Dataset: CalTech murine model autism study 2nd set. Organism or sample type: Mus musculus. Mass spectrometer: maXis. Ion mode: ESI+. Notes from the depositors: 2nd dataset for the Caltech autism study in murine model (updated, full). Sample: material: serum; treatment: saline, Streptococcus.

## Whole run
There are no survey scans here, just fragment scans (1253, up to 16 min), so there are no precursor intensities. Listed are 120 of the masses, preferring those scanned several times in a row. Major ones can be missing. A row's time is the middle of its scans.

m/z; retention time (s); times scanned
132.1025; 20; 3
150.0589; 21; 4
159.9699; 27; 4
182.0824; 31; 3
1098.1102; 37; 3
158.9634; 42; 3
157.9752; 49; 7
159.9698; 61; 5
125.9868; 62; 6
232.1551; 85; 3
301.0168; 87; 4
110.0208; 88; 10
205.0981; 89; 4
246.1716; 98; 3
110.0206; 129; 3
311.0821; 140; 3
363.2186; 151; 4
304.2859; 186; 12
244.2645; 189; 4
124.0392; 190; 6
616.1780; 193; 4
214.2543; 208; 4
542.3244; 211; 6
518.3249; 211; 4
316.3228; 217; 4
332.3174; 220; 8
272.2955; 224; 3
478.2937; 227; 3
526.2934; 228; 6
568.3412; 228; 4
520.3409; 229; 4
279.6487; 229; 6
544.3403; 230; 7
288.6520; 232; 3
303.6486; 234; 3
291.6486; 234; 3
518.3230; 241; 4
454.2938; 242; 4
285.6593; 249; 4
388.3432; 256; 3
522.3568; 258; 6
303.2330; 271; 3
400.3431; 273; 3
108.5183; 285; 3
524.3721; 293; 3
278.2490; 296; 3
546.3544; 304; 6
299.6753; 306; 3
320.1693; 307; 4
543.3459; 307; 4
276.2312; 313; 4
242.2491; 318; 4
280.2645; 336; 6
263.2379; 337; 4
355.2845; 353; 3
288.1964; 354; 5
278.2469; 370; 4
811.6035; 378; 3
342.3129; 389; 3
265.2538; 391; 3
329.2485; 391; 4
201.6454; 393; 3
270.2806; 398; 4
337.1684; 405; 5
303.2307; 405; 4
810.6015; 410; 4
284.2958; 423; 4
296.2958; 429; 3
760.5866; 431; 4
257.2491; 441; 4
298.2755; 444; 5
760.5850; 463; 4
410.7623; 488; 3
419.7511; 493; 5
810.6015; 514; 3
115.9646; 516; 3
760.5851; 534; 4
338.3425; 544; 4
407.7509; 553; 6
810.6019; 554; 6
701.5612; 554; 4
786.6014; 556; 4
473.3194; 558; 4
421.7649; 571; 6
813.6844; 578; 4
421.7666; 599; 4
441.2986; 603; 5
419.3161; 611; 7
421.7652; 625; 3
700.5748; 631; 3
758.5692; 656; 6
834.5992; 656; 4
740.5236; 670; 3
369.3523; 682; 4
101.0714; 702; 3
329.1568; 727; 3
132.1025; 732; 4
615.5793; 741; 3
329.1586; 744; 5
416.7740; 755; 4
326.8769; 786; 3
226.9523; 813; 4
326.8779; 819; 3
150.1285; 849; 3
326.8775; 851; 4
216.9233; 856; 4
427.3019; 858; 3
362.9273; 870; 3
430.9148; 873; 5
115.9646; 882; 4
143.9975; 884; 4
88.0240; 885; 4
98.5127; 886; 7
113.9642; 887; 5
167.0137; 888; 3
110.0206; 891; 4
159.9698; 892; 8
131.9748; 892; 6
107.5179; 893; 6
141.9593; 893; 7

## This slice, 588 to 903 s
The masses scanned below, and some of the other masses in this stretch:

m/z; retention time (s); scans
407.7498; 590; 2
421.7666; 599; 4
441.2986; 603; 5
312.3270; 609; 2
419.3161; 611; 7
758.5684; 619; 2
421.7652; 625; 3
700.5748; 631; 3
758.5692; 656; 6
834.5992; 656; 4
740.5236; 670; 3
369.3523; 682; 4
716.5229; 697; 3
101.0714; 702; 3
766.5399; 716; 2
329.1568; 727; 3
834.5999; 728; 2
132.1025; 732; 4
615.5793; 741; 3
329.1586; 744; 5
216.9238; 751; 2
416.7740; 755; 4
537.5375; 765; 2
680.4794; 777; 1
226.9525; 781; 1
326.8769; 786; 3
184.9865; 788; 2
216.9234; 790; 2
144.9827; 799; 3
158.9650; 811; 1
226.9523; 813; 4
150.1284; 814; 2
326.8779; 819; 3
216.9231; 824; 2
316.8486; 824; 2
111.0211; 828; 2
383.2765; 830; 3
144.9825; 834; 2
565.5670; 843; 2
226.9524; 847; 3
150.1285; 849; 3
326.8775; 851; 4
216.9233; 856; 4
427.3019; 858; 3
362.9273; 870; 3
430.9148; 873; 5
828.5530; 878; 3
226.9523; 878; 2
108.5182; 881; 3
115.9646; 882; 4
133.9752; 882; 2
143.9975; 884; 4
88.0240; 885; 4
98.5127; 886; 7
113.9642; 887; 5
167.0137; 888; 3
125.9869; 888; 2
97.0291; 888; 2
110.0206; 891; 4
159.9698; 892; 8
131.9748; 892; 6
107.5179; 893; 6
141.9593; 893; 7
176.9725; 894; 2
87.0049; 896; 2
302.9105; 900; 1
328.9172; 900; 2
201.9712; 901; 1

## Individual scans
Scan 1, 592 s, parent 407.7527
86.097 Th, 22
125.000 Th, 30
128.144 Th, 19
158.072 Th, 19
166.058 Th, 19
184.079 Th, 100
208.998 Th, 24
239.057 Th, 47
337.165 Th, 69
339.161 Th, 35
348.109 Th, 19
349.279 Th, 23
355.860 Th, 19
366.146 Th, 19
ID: Unknown.

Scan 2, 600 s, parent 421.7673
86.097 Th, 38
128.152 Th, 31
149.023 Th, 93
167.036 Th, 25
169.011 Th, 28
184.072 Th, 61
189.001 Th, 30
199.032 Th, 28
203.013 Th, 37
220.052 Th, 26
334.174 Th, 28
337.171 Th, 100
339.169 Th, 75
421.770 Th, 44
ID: No annotation.

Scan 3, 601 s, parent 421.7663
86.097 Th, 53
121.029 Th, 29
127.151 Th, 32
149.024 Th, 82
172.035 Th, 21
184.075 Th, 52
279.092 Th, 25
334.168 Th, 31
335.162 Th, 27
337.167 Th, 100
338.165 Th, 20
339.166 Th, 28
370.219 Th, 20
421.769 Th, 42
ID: No confident match or formula.

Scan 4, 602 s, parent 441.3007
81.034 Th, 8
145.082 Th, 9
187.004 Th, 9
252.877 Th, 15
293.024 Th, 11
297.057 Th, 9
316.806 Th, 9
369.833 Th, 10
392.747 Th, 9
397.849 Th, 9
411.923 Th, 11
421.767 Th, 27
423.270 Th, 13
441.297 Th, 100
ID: Composition C26H42NaO4+; not identified further. This ion alone may not settle the call.

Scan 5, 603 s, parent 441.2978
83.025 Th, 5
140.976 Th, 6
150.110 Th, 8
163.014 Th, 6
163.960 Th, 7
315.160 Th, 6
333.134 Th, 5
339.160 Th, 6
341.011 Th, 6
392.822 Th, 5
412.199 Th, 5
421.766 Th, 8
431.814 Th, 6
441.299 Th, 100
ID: Composition C26H42NaO4+; not identified further. This ion alone may not settle the call.

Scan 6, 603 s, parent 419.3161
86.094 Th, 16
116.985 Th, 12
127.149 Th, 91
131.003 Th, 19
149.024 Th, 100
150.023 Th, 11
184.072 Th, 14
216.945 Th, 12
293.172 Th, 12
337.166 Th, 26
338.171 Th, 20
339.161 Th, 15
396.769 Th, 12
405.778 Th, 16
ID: C26H43O4+; most likely C26H42O4 as [M+H]+. No structure assigned. Some main peaks are unassigned, so the spectrum may be mixed.

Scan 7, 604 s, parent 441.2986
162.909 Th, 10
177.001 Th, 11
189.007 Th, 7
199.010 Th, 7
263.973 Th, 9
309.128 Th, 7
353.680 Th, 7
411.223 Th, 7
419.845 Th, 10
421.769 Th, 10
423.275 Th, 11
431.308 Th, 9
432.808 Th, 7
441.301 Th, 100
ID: Composition C26H42NaO4+; not identified further. This ion alone may not settle the call.

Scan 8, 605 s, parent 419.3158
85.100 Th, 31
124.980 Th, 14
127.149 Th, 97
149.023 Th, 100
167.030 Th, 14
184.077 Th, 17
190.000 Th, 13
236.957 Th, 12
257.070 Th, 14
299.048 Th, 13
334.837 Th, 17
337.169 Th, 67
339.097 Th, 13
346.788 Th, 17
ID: C26H43O4+; most likely C26H42O4 as [M+H]+. No structure assigned. Some main peaks are unassigned, so the spectrum may be mixed.

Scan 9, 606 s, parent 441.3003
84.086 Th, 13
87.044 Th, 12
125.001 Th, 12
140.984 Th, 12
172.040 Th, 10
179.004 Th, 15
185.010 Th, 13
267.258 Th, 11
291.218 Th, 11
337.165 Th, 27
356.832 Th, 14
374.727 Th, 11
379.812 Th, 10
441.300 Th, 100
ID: Not annotated.

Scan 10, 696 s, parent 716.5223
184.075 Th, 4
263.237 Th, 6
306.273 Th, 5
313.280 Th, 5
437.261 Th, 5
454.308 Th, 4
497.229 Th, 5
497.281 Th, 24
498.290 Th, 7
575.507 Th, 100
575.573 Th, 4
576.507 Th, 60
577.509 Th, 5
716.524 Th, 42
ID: Fragments are those of a phosphatidylethanolamine. Mass fits PE 34:2, C39H74NO8P, as [M+H]+.
Assigned peaks:
- 716.524: C39H75NO8P+ (precursor)
- 575.507: C37H67O4+ loss of C2H8NO4P
- 454.308: C25H45NO4P+
- 263.237: C18H31O+

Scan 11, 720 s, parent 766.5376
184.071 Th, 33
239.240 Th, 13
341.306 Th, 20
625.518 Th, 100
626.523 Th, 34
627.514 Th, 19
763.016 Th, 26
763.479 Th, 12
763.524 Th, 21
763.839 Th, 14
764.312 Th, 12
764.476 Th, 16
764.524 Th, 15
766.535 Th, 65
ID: Composition C43H77NO8P+; not identified further.

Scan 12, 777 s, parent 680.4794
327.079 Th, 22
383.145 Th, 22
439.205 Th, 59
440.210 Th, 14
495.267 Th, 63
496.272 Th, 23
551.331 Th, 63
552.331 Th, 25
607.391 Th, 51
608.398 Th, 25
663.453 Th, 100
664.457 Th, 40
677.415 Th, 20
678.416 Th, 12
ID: [M+NH4]+ of C42H63O4P; probably Tris(2,4-di-tert-butylphenyl)phosphate, CC(C)(C)c1ccc(OP(=O)(Oc2ccc(C(C)(C)C)cc2C(C)(C)C)Oc2ccc(C(C)(C)C)cc2C(C)(C)C)c(C(C)(C)C)c1 or a near isomer. Likely class: Organic phosphoric acids and derivatives.
Assigned peaks:
- 663.453: C42H64O4P+ loss of NH3
- 608.398: C38H57O4P+•
- 607.391: C38H56O4P+ loss of C4H11N
- 551.331: C34H48O4P+ loss of C8H19N
- 495.267: C30H40O4P+ loss of C12H27N
- 439.205: C26H32O4P+
Ranked candidates for C42H63O4P [M+NH4]+:
- Tris(2,4-di-tert-butylphenyl)phosphate, CC(C)(C)c1ccc(OP(=O)(Oc2ccc(C(C)(C)C)cc2C(C)(C)C)Oc2ccc(C(C)(C)C)cc2C(C)(C)C)c(C(C)(C)C)c1 (39%)
- not listed (61%)

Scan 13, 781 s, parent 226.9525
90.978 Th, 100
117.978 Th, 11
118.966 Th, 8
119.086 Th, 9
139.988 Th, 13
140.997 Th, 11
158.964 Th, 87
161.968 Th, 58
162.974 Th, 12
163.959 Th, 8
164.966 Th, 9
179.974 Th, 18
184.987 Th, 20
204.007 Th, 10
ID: Reads as salt cluster ion.

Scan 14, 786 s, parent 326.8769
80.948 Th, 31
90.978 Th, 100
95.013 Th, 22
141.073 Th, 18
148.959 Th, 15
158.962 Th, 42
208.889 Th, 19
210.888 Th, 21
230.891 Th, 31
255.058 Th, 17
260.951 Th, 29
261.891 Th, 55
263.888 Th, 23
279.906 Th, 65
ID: Unknown.

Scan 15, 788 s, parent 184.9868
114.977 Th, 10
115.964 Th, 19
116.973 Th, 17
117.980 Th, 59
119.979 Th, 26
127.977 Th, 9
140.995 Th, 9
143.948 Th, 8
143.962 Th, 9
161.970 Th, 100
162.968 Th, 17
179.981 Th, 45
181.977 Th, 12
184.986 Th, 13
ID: Reads as inorganic or metal-containing ion.

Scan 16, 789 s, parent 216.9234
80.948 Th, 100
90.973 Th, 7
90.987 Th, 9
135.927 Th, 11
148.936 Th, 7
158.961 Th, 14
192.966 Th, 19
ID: Probably not a sample metabolite as such: salt cluster ion, C2H2O4ClNa4+.

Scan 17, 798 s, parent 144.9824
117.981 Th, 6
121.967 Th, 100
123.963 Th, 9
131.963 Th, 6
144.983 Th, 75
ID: Reads as inorganic or metal-containing ion.

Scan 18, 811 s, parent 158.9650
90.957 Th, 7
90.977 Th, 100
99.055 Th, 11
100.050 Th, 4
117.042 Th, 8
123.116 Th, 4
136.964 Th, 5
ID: Reads as salt cluster ion. This scan alone may not settle the call.

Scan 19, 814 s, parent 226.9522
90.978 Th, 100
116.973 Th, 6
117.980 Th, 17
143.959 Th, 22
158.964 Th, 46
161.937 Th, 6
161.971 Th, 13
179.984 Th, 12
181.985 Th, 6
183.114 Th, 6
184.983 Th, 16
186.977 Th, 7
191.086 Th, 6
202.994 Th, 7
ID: Reads as salt cluster ion. This scan alone may not settle the call.

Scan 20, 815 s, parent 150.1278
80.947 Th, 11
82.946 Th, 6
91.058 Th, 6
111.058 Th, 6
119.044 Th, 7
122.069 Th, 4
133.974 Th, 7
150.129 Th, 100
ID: Tentative composition C10H16N+.

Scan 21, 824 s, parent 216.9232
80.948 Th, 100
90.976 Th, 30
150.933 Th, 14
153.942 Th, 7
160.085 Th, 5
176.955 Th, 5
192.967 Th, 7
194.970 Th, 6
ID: Probably not a sample metabolite as such: salt cluster ion, C2H2O4ClNa4+.

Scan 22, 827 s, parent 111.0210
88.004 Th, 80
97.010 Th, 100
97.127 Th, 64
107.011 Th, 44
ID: Tentative composition C2H8O3P+.

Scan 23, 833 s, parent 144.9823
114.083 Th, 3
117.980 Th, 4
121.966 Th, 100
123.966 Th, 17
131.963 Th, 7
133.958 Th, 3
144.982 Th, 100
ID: Reads as inorganic or metal-containing ion.

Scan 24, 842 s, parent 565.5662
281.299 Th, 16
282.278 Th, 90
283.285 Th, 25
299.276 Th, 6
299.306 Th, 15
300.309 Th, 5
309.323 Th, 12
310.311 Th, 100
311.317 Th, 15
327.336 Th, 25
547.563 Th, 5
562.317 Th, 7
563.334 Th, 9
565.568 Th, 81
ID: [M+H]+ of C36H72N2O2; probably N-[2-(hexadecanoylamino)ethyl]octadecanamide, CCCCCCCCCCCCCCCCCC(=O)NCCNC(=O)CCCCCCCCCCCCCCC or a near isomer. Likely class: Fatty Acyls. This scan alone may not settle the call.
Assigned peaks:
- 565.568: C36H73N2O2+ (precursor)
- 327.336: C20H43N2O+
- 310.311: C20H40NO+
- 299.306: C18H39N2O+
- 299.276: C22H35+
- 282.278: C18H36NO+

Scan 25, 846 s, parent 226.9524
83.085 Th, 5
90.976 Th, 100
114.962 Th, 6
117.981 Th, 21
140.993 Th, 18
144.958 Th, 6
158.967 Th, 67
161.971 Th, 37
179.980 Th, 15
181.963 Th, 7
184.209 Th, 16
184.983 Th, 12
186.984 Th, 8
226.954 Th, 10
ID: Reads as salt cluster ion.

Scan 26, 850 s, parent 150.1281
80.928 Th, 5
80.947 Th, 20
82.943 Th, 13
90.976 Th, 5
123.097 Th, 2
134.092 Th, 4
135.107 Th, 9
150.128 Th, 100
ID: Tentative composition C10H16N+. This scan alone may not settle the call.

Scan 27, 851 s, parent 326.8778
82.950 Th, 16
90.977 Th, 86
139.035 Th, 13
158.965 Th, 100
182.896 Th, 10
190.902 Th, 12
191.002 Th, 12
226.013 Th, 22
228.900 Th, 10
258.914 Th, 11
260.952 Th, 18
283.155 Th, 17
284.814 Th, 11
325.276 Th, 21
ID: Reads as inorganic or metal-containing ion. This scan alone may not settle the call.

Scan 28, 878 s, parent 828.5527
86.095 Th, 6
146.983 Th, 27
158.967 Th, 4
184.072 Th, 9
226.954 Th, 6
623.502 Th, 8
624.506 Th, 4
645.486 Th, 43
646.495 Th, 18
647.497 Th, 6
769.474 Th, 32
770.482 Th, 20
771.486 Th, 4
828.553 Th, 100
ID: Composition C46H80NNaO8P+; not identified further. Likely class: Glycerophospholipids.
Assigned peaks:
- 828.553: C46H80NNaO8P+ (precursor)
- 770.482: C43H72NaO8P+•
- 769.474: C43H71NaO8P+ loss of C3H9N
- 146.983: C2H5NaO4P+

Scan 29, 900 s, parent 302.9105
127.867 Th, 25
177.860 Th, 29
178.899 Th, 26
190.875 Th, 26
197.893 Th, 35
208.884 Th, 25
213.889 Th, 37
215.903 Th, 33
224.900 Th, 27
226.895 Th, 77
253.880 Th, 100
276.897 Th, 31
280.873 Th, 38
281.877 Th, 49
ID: Candidate ion formulas, none certain: C5H6Cl2NaO7S+, score 0.75. If right, neutral C5H6Cl2O7S, [M+Na]+. If C5H6Cl2NaO7S+: fragment formulas: 226.895 C3H2Cl2NaO4S+, 208.884 C3Cl2NaO3S+.

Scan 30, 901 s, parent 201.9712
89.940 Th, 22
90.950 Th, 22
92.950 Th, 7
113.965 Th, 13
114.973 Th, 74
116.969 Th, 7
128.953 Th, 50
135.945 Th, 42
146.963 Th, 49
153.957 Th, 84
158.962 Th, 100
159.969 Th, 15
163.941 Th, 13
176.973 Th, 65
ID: Reads as inorganic or metal-containing ion.

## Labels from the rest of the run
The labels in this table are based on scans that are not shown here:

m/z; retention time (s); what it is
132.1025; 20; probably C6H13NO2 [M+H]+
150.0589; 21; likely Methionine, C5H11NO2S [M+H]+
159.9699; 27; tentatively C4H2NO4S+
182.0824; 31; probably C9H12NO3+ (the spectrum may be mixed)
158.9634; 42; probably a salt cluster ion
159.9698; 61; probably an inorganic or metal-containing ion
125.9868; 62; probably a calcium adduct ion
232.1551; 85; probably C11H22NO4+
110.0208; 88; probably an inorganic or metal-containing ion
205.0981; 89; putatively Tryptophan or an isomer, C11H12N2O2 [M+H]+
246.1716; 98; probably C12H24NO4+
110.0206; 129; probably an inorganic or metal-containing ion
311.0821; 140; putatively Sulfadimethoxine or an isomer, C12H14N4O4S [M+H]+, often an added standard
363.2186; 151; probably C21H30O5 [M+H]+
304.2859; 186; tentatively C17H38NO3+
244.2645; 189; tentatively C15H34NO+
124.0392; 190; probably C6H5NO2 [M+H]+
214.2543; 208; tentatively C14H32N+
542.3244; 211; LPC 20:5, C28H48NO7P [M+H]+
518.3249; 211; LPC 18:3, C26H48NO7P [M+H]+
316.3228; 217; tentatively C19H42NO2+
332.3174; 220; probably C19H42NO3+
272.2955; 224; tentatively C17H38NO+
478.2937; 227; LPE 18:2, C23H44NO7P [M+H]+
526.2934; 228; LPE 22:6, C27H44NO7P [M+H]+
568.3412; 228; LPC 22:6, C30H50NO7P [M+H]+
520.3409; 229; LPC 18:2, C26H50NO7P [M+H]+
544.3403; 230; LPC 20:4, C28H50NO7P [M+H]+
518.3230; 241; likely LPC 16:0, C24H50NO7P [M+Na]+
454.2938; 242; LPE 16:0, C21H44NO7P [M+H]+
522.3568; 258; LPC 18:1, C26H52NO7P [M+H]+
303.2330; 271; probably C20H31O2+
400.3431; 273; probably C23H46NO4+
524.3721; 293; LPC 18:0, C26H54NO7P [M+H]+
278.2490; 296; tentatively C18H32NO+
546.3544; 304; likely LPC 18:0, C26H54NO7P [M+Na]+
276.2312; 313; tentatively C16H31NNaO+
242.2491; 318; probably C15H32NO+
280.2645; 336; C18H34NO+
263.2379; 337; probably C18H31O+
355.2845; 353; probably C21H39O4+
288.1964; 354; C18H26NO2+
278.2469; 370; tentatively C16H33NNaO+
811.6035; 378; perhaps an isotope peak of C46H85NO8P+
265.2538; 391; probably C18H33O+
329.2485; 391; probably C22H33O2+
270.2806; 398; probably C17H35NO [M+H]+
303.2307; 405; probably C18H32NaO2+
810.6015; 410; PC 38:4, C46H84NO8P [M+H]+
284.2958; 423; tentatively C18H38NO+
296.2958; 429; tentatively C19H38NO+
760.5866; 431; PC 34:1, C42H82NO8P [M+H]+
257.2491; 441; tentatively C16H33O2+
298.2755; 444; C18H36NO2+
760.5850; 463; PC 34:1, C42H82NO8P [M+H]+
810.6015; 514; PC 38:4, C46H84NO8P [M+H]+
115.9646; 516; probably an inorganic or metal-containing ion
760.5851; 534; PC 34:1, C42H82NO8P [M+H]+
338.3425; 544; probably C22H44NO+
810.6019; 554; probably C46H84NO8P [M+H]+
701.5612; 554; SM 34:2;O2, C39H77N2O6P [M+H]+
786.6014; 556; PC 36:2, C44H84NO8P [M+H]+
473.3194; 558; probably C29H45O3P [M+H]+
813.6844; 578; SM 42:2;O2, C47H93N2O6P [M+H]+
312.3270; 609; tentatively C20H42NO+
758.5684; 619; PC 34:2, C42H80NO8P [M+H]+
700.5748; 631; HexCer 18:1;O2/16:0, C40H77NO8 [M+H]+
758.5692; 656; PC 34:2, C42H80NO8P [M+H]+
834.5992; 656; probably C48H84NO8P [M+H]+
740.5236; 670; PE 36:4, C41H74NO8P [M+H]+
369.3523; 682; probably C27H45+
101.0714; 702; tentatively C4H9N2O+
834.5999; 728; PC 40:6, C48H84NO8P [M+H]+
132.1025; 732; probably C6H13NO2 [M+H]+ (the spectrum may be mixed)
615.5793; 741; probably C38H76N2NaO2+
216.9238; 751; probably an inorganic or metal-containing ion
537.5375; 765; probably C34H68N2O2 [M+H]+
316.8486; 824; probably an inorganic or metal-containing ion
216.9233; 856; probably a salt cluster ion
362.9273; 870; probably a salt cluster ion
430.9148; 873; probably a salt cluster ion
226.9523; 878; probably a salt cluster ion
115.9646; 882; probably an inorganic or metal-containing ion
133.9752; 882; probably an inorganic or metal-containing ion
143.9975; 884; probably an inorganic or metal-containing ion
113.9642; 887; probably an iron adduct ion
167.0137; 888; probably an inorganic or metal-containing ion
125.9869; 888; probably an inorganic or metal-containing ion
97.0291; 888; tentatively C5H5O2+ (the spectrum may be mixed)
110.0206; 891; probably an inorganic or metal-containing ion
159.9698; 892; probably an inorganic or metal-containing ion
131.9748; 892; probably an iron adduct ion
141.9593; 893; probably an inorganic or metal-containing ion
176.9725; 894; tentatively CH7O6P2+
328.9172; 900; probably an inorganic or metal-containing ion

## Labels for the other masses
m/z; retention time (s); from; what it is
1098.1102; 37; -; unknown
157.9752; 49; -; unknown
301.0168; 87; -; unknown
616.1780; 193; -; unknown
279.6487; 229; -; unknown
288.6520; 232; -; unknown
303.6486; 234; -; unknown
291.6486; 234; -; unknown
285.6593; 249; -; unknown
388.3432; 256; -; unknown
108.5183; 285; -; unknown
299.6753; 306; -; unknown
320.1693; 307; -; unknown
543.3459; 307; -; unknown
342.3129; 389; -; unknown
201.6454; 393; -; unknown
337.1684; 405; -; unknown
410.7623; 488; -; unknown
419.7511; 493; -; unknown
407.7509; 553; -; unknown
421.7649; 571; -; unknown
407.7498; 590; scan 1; unknown
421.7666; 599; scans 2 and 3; unknown
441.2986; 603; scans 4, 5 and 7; probably C26H42NaO4+
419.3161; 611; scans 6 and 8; probably C26H42O4 [M+H]+ (the spectrum may be mixed)
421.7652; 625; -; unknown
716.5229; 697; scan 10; PE 34:2, C39H74NO8P [M+H]+
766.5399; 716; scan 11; probably C43H77NO8P+
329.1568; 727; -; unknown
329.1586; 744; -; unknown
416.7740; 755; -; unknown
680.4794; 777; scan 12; likely Tris(2,4-di-tert-butylphenyl)phosphate or an isomer, C42H63O4P [M+NH4]+, usually a lab contaminant
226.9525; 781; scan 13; probably a salt cluster ion
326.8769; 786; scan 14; unknown
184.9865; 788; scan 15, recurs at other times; probably an inorganic or metal-containing ion (perhaps background, or a peak's tail)
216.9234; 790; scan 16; probably a salt cluster ion
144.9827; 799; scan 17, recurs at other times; probably an inorganic or metal-containing ion (perhaps background, or a peak's tail)
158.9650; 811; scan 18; probably a salt cluster ion
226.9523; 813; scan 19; probably a salt cluster ion
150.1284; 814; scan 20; tentatively C10H16N+
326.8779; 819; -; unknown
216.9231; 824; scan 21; probably a salt cluster ion
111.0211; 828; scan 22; tentatively C2H8O3P+
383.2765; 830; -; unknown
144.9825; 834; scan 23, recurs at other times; probably an inorganic or metal-containing ion (perhaps background, or a peak's tail)
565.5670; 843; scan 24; likely N-[2-(hexadecanoylamino)ethyl]octadecanamide or an isomer, C36H72N2O2 [M+H]+, usually a lab contaminant
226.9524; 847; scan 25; probably a salt cluster ion
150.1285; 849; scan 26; tentatively C10H16N+
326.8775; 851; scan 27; probably an inorganic or metal-containing ion
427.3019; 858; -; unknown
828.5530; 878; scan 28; C46H80NNaO8P+
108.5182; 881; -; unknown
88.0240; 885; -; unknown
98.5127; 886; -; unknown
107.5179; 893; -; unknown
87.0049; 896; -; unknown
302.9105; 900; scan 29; unknown
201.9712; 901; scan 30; probably an inorganic or metal-containing ion